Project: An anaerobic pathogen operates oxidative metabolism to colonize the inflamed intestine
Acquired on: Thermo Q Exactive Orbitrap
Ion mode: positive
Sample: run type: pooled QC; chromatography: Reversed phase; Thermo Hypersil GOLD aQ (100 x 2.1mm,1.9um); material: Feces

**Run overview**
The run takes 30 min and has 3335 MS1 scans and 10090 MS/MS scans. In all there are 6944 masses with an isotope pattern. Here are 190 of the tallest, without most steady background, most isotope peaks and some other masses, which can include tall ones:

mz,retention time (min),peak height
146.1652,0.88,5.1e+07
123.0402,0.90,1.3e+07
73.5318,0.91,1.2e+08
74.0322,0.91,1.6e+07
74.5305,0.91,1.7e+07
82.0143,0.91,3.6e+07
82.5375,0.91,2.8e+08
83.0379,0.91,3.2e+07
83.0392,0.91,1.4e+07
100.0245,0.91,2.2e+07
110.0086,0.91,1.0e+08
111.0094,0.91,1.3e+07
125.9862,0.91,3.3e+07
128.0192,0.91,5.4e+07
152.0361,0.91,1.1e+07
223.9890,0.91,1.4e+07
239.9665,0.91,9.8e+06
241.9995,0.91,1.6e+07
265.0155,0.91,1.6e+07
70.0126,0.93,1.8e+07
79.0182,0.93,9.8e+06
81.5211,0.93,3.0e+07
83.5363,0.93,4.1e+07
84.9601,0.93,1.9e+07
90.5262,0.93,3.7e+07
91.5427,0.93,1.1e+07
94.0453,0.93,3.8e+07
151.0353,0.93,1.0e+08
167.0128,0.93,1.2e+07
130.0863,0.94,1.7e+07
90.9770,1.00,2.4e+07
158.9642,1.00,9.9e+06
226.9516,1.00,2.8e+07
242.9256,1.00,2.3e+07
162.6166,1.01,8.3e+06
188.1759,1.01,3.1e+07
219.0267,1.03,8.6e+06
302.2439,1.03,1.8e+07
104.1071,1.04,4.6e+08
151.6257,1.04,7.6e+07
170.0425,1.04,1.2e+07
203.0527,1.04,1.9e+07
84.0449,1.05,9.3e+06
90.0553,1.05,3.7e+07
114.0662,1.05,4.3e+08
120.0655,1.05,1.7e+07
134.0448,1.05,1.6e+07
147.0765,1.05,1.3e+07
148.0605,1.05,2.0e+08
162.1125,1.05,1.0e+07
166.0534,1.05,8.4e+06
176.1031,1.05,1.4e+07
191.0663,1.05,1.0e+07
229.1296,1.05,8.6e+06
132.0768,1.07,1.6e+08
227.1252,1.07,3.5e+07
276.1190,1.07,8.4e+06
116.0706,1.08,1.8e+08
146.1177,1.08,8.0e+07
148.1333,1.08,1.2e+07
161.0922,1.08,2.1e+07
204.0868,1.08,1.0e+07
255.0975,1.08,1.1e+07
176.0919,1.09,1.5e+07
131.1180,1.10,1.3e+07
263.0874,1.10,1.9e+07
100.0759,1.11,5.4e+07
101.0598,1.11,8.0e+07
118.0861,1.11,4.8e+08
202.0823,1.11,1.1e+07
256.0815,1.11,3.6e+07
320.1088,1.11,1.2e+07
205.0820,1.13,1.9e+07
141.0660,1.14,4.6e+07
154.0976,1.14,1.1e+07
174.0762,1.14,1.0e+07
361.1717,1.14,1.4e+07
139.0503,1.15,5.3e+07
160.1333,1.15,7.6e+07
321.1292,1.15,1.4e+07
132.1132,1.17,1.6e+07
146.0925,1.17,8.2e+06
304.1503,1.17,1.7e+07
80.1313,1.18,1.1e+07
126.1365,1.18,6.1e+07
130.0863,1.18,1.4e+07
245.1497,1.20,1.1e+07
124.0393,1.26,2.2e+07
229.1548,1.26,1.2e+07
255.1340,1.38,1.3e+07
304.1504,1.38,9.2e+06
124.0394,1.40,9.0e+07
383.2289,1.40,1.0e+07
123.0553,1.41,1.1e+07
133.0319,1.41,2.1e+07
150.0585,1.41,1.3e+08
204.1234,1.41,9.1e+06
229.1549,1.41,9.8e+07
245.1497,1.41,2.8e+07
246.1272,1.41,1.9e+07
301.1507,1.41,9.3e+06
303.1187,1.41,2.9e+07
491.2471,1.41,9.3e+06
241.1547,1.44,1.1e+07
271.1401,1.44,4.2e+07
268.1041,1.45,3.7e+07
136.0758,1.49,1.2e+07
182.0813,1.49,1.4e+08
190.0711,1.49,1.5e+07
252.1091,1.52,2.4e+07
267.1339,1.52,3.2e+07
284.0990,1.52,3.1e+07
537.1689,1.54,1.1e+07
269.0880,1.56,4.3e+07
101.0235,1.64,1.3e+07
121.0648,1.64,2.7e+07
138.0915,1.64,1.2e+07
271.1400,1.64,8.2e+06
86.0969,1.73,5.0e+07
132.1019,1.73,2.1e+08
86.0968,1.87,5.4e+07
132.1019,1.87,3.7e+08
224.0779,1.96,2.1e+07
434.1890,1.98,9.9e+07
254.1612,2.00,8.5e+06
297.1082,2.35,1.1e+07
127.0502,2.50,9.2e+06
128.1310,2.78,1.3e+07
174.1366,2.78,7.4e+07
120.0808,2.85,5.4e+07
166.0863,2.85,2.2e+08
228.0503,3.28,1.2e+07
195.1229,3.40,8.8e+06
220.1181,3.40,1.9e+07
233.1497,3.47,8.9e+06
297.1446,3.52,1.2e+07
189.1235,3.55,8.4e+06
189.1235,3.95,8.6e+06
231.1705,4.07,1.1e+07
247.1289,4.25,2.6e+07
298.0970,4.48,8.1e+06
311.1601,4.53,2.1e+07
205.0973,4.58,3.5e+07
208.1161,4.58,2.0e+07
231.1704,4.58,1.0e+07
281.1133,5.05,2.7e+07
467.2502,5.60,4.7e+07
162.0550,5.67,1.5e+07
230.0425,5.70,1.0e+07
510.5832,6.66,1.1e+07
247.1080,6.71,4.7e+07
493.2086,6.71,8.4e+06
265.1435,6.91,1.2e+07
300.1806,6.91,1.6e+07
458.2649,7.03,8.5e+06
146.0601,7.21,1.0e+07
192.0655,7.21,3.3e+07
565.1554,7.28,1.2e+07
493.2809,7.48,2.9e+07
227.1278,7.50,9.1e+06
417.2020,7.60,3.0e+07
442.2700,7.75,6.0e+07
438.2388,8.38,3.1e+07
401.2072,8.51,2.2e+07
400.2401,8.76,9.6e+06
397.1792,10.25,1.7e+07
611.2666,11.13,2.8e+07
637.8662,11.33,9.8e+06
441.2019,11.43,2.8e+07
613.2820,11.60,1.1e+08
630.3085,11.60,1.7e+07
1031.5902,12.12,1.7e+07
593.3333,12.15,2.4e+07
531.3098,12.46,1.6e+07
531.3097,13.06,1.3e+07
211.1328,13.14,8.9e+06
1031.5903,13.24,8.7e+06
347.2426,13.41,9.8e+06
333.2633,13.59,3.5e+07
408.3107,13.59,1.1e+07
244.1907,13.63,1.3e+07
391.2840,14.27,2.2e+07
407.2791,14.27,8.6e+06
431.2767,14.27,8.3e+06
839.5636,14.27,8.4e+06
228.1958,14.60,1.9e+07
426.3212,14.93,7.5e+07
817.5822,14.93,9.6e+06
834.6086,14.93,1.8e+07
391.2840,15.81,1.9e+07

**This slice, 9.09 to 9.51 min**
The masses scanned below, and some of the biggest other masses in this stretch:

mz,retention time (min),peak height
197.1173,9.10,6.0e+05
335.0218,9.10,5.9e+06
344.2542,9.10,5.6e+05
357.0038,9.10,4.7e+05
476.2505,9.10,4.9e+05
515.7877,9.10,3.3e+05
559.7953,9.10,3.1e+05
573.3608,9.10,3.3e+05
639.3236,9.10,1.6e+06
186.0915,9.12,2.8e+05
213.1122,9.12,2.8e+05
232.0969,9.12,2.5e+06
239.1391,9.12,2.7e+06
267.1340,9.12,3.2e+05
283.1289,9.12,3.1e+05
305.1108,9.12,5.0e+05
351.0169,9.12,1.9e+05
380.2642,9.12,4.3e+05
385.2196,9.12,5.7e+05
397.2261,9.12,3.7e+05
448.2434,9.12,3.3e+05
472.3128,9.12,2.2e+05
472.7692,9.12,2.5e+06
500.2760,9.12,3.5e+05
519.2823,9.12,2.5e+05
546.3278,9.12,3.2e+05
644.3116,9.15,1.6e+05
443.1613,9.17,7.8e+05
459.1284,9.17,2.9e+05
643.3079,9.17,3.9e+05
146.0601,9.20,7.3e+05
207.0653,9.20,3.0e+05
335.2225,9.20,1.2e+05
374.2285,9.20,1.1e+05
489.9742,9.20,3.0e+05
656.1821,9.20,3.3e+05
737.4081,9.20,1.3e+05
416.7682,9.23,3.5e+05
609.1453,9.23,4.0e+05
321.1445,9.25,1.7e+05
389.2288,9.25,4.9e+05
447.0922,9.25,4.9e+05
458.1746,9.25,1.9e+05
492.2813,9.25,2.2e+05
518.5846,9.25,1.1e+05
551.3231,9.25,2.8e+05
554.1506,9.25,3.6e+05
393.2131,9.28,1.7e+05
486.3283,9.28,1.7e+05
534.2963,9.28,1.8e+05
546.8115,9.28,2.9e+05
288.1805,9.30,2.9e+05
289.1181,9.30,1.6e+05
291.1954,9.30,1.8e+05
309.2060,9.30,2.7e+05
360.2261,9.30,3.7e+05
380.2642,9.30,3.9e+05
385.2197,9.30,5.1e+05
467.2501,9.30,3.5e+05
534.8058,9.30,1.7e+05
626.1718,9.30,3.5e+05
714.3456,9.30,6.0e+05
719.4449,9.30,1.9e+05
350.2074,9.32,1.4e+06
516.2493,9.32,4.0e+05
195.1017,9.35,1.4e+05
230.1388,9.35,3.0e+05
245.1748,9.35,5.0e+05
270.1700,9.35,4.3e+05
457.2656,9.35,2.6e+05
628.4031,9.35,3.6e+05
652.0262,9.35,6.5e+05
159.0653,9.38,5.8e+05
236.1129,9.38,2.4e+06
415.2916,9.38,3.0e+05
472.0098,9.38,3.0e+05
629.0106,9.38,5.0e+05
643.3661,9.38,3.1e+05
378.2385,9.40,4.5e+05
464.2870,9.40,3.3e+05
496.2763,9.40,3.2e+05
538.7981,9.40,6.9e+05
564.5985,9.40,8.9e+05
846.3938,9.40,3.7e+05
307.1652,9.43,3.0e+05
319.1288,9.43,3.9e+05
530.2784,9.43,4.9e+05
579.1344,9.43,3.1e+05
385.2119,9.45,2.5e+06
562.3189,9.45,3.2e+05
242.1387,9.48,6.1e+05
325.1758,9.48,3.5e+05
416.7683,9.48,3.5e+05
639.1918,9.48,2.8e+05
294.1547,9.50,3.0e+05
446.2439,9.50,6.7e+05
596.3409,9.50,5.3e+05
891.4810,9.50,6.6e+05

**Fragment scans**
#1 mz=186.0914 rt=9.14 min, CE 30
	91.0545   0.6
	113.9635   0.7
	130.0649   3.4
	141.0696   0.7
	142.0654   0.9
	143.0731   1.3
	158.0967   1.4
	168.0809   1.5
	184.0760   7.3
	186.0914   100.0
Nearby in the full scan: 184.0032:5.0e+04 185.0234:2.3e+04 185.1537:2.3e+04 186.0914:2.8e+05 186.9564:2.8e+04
The ion is best explained as C12H12NO+.

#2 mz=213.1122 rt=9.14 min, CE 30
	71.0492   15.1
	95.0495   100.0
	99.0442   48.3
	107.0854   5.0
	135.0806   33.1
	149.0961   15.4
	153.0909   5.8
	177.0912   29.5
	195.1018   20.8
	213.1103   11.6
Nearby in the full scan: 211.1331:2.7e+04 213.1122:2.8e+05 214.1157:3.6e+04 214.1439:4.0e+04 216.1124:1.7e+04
Fragment formulas: 177.0912 C11H13O2+, 135.0806 C9H11O+, 99.0442 C5H7O2+, 95.0495 C6H7O+. Ion formula C11H17O4+; adduct and structure open. (p = 1.00)

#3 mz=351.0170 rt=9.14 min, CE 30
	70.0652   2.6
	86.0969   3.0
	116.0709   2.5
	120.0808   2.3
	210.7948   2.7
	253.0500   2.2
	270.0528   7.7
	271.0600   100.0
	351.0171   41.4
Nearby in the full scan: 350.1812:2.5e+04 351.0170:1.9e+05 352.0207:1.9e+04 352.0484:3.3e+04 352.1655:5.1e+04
Precursor loses SO3 to 271.0600. C15H11O8S+; most likely C15H10O8S as [M+H]+. No structure assigned. (p = 0.70)

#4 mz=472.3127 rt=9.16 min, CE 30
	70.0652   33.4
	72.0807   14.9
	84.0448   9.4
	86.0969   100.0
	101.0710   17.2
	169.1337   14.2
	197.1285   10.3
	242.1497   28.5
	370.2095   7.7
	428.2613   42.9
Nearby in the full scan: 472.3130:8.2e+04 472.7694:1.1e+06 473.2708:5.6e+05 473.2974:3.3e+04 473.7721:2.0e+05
C22H42N5O6+; most likely C22H41N5O6 as [M+H]+. No structure assigned. (p = 0.90)

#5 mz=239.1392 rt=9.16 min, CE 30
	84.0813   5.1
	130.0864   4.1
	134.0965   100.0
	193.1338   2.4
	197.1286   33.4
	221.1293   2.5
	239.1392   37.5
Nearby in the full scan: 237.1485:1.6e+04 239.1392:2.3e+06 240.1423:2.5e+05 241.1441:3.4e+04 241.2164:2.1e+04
Ion formula C12H19N2O3+; adduct and structure open. (p = 1.00) Class: Carboxylic acids and derivatives.

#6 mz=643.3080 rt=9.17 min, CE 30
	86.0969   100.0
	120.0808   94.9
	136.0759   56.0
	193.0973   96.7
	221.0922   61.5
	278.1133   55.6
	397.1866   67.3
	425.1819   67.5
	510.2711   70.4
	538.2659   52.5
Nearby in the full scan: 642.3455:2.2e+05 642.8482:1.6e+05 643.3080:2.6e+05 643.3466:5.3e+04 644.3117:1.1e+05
C31H43N6O9+; most likely C31H42N6O9 as [M+H]+. No structure assigned. (p = 0.96) Class: Polypeptides.

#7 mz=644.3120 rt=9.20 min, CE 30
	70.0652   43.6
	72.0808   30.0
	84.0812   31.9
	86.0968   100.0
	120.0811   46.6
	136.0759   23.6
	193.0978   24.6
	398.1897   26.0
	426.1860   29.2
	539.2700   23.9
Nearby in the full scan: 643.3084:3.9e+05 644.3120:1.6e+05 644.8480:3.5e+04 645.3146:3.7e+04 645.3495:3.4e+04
C31H43N6O9+; most likely C31H42N6O9 as [M+H]+. No structure assigned. (p = 0.91) Class: Polypeptides. The selected precursor is its M+1 isotope peak.

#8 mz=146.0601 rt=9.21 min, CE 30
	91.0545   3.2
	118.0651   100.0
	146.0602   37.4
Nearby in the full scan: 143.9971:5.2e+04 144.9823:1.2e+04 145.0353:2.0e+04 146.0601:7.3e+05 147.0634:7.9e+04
Ion formula C9H8NO+; adduct and structure open. (p = 1.00)

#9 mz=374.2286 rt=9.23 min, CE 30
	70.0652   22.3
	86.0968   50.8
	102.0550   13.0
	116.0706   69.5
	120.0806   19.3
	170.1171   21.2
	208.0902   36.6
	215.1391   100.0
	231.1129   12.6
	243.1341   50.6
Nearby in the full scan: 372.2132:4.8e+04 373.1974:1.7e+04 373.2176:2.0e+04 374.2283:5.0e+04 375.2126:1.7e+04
Peaks explained: 215.1391 C10H19N2O3+, 116.0706 C5H10NO2+, 86.0968 C5H12N+. C17H32N3O6+; most likely C17H31N3O6 as [M+H]+. No structure assigned. (p = 0.92)

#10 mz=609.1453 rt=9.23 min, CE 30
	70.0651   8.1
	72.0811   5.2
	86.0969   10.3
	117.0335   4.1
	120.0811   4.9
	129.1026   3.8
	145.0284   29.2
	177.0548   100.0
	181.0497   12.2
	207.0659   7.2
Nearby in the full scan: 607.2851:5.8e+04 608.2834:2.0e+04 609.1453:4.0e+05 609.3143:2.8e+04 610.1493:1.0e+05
Low-mass fragments fit 86.0969 C5H12N+, 72.0811 C4H10N+, 70.0651 C4H8N+.

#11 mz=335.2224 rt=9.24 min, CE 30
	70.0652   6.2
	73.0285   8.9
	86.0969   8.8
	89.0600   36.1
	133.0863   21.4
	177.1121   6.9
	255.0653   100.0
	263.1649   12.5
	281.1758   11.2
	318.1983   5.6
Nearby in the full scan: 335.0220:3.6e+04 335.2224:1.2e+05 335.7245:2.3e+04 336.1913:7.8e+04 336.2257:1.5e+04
Best ion formula, uncertain: C20H31O4+. This spectrum alone may not be enough to confirm it.

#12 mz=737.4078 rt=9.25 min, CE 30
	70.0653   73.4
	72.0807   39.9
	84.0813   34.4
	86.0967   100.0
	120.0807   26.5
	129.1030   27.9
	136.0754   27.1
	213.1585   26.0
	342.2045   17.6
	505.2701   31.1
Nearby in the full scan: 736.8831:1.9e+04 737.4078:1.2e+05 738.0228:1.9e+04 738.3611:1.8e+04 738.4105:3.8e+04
C35H57N6O11+; most likely C35H56N6O11 as [M+H]+. No structure assigned. This scan alone may not settle the call. (p = 0.77)

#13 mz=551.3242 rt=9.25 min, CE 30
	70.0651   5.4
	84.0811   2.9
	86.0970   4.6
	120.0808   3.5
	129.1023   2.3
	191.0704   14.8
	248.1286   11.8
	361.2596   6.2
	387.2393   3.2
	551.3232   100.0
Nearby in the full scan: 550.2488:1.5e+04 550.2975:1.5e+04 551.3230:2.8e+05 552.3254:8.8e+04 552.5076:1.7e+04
C31H43N4O5+; most likely C31H42N4O5 as [M+H]+. No structure assigned. This scan alone may not settle the call. (p = 0.72)

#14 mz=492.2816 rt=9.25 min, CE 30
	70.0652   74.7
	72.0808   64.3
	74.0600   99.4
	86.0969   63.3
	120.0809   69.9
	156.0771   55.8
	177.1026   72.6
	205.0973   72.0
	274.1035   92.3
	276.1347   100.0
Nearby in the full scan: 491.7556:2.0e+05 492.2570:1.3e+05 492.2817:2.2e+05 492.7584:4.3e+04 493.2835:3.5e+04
Best ion formula, uncertain: C24H38N5O6+. (p = 0.50) The spectrum may be mixed.

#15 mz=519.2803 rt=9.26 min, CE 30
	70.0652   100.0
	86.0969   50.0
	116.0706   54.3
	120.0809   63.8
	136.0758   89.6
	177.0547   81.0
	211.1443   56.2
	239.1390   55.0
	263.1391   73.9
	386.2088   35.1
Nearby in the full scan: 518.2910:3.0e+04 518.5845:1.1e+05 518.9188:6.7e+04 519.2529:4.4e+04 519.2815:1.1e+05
Assigned product ions: 263.1391 C14H19N2O3+, 211.1443 C11H19N2O2+, 177.0547 C10H9O3+, 136.0758 C8H10NO+, 120.0809 C8H10N+, 70.0652 C4H8N+. C26H39N4O7+; most likely C26H38N4O7 as [M+H]+. No structure assigned. (p = 0.87) Class: Carboxylic acids and derivatives. The spectrum may be mixed.

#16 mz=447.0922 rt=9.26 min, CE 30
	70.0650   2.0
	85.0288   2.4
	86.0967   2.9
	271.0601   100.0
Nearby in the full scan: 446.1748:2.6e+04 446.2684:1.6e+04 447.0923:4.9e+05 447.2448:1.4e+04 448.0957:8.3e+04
Precursor loses C6H8O6 to 271.0601. C21H19O11+; most likely C21H18O11 as [M+H]+. No structure assigned. (p = 0.86)

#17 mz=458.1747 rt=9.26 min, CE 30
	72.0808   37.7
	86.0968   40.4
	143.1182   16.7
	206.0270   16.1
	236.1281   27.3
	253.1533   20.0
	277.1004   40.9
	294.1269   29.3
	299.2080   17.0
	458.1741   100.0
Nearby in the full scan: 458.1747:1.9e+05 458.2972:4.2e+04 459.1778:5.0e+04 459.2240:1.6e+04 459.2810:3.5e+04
Low-mass fragments fit 143.1182 C7H15N2O+, 86.0968 C5H12N+, 72.0808 C4H10N+. Often a marker: 86.0968 (leucine or isoleucine immonium); isomers are possible.

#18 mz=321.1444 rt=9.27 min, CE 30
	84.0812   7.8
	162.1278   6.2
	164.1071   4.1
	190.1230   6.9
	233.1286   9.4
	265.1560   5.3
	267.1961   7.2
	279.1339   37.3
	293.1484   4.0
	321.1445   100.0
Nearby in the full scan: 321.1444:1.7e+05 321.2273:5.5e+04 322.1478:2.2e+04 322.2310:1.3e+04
Precursor loses C2H2O to 279.1339. Tentative formulas, best first: C16H21N2O5+ 0.79. Top candidate: [M+H]+ of C16H20N2O5. If C16H21N2O5+: assigned product ions: 279.1339 C14H19N2O4+, 233.1286 C13H17N2O2+.

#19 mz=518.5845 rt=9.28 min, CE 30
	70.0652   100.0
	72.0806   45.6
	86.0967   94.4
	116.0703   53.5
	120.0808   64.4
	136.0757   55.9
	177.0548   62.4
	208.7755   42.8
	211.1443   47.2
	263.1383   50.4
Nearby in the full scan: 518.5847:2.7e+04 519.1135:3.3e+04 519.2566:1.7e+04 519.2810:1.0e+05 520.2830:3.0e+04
Low-mass fragments fit 136.0757 C8H10NO+, 120.0808 C8H10N+, 116.0703 C5H10NO2+, 86.0967 C5H12N+, 70.0652 C4H8N+. Often a marker: 136.0757 (tyrosine immonium), 120.0808 (phenylalanine immonium), 86.0967 (leucine or isoleucine immonium); isomers are possible. The spectrum may be mixed.

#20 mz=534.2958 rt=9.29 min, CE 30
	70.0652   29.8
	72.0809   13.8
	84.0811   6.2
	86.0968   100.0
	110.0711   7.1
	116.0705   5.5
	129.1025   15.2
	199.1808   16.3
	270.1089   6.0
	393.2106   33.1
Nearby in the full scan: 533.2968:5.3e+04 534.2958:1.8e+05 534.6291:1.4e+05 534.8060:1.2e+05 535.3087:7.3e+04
Best ion formula, uncertain: C31H40N3O5+. Another ion of the same compound would help confirm this. (p = 0.62) The spectrum may be mixed.

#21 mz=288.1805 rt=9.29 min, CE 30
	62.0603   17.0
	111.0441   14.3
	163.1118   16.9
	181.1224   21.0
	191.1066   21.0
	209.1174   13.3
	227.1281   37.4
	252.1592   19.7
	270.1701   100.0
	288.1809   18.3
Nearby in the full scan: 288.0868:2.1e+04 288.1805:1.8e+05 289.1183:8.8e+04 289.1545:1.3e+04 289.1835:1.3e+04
C14H26NO5+; most likely C14H25NO5 as [M+H]+. No structure assigned. (p = 0.96).
Possible structures for C14H25NO5 [M+H]+ (probability): O=C(O)CCCCCCCC(=O)CCC(=O)NCCO: 16% | not listed: 84%

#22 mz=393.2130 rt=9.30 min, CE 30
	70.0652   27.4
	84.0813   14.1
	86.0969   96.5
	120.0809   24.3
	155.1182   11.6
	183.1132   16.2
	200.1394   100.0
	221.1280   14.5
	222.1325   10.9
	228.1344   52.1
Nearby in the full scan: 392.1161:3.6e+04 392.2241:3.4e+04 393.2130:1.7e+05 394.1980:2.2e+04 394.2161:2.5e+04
Ion formula C19H29N4O5+; adduct and structure open. (p = 1.00) Class: Polypeptides.

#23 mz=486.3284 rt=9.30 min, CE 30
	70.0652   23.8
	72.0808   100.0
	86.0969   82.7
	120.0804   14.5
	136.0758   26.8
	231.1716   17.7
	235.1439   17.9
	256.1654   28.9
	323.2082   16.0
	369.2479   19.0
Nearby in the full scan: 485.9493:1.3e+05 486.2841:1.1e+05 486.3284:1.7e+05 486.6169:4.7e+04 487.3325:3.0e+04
Assigned ions: 86.0969 C5H12N+, 72.0808 C4H10N+. Best ion formula, uncertain: C23H44N5O6+. (p = 0.61) The spectrum may be mixed.

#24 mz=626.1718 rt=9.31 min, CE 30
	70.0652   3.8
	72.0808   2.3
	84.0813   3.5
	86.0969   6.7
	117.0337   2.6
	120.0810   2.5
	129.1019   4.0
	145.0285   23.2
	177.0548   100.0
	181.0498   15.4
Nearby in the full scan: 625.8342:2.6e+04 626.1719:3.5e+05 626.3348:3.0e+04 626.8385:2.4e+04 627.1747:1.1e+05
Fragments: 181.0498 C9H9O4+, 177.0548 C10H9O3+, 145.0285 C9H5O2+. C27H32NO16+; most likely C27H28O16 as [M+NH4]+. No structure assigned. (p = 0.76)

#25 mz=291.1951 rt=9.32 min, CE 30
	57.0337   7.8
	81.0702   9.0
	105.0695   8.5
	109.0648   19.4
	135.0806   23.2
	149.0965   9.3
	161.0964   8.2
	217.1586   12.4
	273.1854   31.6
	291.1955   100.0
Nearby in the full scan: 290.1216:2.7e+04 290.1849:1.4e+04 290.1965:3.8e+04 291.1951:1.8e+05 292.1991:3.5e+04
Ion formula C18H27O3+; adduct and structure open. (p = 1.00)

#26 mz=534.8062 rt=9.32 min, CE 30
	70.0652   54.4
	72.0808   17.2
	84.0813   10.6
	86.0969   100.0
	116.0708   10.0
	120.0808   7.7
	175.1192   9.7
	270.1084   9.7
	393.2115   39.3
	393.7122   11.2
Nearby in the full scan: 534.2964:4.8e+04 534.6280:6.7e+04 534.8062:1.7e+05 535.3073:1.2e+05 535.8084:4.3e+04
Low-mass fragments fit 116.0708 C5H10NO2+, 86.0969 C5H12N+, 84.0813 C5H10N+, 72.0808 C4H10N+, 70.0652 C4H8N+. Often a marker: 86.0969 (leucine or isoleucine immonium), 70.0652 (proline immonium); isomers are possible. The spectrum may be mixed.

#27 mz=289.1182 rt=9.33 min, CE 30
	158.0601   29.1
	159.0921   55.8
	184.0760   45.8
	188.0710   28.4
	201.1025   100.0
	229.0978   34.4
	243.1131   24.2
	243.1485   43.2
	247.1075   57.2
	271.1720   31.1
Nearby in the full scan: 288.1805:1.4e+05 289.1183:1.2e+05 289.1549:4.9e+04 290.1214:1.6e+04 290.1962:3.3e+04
Formula only (level 4): C15H16N2O4, [M+H]+.

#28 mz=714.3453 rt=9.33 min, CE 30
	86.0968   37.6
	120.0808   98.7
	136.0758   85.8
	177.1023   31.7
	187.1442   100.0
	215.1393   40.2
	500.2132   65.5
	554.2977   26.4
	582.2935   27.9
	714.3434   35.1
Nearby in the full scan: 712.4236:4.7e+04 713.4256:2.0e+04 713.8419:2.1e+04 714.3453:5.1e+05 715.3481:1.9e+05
C34H48N7O10+; most likely C34H47N7O10 as [M+H]+. No structure assigned. (p = 0.95). Class: Polypeptides.
Possible structures for C34H47N7O10 [M+H]+ (probability): CC(C)CC(NC(=O)C(N)C(C)O)C(=O)NC(Cc1ccc(O)cc1)C(=O)NCC(=O)NC(Cc1ccccc1)C(=O)NC(CC(N)=O)C(=O)O (in silico): 17% | not listed: 83%

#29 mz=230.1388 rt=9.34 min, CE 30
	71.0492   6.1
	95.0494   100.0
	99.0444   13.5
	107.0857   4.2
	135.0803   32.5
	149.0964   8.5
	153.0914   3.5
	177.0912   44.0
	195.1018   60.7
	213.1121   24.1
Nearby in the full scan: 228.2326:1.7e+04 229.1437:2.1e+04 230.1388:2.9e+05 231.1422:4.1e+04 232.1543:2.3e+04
Ion formula C11H20NO4+; adduct and structure open. (p = 1.00)

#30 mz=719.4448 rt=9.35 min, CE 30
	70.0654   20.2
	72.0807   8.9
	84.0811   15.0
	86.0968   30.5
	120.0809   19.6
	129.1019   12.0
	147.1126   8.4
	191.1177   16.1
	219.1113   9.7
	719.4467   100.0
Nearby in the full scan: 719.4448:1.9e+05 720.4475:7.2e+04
Ion formula C35H59N8O8+; adduct and structure open. (p = 0.92) Class: Polypeptides.

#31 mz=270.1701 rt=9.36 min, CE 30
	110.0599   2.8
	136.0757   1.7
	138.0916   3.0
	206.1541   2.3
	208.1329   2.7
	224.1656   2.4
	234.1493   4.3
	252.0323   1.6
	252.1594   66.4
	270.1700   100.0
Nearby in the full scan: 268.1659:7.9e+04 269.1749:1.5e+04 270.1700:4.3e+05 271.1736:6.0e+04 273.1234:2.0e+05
Ion formula C14H24NO4+; adduct and structure open. (p = 1.00)

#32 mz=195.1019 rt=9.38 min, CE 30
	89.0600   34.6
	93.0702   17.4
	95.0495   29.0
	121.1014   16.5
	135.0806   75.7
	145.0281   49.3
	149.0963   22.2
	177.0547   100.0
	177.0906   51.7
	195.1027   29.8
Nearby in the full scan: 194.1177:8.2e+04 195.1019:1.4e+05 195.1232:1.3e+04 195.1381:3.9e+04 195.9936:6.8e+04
Elutes with scan 29, whose fragments include this mass, so it may be a piece broken off in the ion source. Without that clue: Precursor loses H2O to 177.0906, CH2O2 to 149.0963, C2H4O2 to 135.0806, C2H2O3 to 121.1014. Peaks explained: 177.0906 C11H13O2+, 135.0806 C9H11O+. C11H15O3+; most likely C11H14O3 as [M+H]+. No structure assigned. (p = 0.91)

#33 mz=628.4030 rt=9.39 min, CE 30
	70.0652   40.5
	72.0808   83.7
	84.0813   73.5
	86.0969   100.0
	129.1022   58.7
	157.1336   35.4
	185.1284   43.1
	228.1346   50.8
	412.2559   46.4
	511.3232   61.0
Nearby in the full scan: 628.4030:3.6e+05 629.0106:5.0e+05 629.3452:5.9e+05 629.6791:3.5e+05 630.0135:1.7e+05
C29H54N7O8+; most likely C29H53N7O8 as [M+H]+. No structure assigned. (p = 0.94) Class: Carboxylic acids and derivatives.

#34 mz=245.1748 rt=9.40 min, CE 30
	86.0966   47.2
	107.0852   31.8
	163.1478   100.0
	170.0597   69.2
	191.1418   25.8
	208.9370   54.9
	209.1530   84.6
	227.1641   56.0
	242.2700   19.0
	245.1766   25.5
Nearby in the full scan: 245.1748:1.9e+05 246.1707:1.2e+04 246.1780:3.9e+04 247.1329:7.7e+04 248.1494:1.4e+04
Precursor loses H2O to 227.1641, 2 H2O to 209.1530. Low-mass fragments fit 86.0966 C5H12N+. Often a marker: 86.0966 (leucine or isoleucine immonium); isomers are possible.

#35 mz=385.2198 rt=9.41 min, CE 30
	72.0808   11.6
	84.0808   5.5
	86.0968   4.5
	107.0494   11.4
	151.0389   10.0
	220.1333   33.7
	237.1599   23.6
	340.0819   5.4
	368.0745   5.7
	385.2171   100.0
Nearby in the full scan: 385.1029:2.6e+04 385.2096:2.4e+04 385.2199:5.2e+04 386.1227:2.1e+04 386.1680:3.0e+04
Low-mass fragments fit 107.0494 C7H7O+, 86.0968 C5H12N+, 84.0808 C5H10N+, 72.0808 C4H10N+. Often a marker: 84.0808 (lysine or pipecolate immonium); isomers are possible.

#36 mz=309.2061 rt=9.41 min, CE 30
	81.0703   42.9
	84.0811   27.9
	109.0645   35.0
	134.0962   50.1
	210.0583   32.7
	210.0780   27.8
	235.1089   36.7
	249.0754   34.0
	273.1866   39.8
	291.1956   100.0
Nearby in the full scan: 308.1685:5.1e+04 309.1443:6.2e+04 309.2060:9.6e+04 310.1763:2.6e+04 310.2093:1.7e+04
Precursor loses H2O to 291.1956. Low-mass fragments fit 134.0962 C9H12N+, 109.0645 C7H9O+, 84.0811 C5H10N+, 81.0703 C6H9+. Often a marker: 84.0811 (lysine or pipecolate immonium); isomers are possible.

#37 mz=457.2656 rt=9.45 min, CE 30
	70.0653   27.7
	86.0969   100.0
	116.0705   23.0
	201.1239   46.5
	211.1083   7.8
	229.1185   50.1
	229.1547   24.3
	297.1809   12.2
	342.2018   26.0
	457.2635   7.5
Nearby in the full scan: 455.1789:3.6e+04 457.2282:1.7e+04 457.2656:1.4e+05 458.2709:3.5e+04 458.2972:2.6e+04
Fragments: 229.1185 C10H17N2O4+, 201.1239 C9H17N2O3+, 86.0969 C5H12N+, 70.0653 C4H8N+. C21H37N4O7+; most likely C21H36N4O7 as [M+H]+. No structure assigned. (p = 0.98)

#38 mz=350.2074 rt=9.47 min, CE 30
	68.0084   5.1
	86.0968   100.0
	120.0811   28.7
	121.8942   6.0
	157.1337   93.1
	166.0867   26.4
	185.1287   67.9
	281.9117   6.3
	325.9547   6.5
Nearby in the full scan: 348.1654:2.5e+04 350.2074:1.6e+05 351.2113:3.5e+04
Fragments: 185.1287 C9H17N2O2+, 166.0867 C9H12NO2+, 157.1337 C8H17N2O+, 120.0811 C8H10N+, 86.0968 C5H12N+. [M+H]+ of C18H27N3O4; a weak lead is Ile-Ala-Phe, CCC(C)C(N)C(=O)NC(C)C(=O)NC(Cc1ccccc1)C(=O)O or something close to it. (p = 0.53). Class: Polypeptides.
Possible structures for C18H27N3O4 [M+H]+ (probability): Ile-Ala-Phe, CCC(C)C(N)C(=O)NC(C)C(=O)NC(Cc1ccccc1)C(=O)O: 42% | Leu-Ala-Phe, CC(C)CC(N)C(=O)NC(C)C(=O)NC(Cc1ccccc1)C(=O)O: 6% | not listed: 52%

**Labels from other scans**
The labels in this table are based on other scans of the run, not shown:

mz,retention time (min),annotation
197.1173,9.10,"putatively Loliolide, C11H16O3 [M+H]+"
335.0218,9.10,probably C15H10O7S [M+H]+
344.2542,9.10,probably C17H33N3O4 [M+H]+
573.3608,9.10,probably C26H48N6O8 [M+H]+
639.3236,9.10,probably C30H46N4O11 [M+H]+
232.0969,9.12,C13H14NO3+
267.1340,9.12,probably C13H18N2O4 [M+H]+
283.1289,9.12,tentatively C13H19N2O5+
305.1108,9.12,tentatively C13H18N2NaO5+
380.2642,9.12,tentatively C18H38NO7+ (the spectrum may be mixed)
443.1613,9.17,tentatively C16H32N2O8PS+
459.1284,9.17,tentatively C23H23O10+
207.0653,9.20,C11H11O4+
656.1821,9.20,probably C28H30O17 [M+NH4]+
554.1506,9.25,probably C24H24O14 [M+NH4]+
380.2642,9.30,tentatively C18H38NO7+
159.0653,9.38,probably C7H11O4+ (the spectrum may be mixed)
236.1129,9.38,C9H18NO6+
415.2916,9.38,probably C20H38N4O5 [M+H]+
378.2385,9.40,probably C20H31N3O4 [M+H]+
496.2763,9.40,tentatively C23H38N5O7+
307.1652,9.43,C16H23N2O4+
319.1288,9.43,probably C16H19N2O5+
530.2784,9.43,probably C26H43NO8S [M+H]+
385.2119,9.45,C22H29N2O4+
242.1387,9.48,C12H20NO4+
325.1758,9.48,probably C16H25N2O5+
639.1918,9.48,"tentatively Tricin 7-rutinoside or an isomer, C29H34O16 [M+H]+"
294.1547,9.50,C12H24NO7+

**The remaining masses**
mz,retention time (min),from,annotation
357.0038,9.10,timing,probably [M+Na]+ of the molecule that gives 335.0218 (C15H10O7S)
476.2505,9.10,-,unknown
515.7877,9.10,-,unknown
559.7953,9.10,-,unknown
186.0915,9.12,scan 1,C12H12NO+
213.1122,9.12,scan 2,C11H17O4+
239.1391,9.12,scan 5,C12H19N2O3+
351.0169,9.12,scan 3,probably C15H10O8S [M+H]+
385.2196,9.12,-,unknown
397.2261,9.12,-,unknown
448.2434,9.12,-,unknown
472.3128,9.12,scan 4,probably C22H41N5O6 [M+H]+
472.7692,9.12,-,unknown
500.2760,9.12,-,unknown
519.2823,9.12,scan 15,probably C26H38N4O7 [M+H]+ (the spectrum may be mixed)
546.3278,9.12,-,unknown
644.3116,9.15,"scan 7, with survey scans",probably an isotope peak of 643.3079
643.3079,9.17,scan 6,probably C31H42N6O9 [M+H]+
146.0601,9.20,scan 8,C9H8NO+
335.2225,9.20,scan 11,tentatively C20H31O4+
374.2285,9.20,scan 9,probably C17H31N3O6 [M+H]+
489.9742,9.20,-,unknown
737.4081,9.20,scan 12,probably C35H56N6O11 [M+H]+
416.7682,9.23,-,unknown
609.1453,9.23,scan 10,unknown
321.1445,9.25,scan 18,unknown
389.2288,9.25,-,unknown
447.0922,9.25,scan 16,probably C21H18O11 [M+H]+
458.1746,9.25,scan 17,unknown
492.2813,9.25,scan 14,tentatively C24H38N5O6+ (the spectrum may be mixed)
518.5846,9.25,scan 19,unknown
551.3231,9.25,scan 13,probably C31H42N4O5 [M+H]+
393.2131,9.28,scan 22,C19H29N4O5+
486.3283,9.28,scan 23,tentatively C23H44N5O6+ (the spectrum may be mixed)
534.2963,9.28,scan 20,tentatively C31H40N3O5+ (the spectrum may be mixed)
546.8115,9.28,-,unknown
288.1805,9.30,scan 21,probably C14H25NO5 [M+H]+
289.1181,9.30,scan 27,probably C15H16N2O4 [M+H]+
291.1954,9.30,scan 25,C18H27O3+
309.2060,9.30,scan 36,unknown
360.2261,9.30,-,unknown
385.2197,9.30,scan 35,unknown
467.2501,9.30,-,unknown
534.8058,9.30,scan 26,unknown
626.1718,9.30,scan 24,probably C27H28O16 [M+NH4]+
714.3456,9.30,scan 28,probably C34H47N7O10 [M+H]+
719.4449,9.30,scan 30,C35H59N8O8+
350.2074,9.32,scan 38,"tentatively Ile-Ala-Phe or an isomer, C18H27N3O4 [M+H]+"
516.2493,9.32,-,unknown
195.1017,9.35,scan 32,probably C11H14O3 [M+H]+
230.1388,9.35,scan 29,C11H20NO4+
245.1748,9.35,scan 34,unknown
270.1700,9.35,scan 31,C14H24NO4+
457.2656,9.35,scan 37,probably C21H36N4O7 [M+H]+
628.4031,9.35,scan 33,probably C29H53N7O8 [M+H]+
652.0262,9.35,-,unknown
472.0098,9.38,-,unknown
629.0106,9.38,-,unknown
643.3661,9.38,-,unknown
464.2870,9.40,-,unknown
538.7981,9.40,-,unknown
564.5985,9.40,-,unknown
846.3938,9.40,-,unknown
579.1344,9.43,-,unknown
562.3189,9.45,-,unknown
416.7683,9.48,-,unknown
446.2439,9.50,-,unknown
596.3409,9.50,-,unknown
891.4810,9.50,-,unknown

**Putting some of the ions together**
- At 9.10 min, 2 masses probably come from one molecule, C15H10O7S: 335.0218 [M+H]+ and 357.0038 [M+Na]+.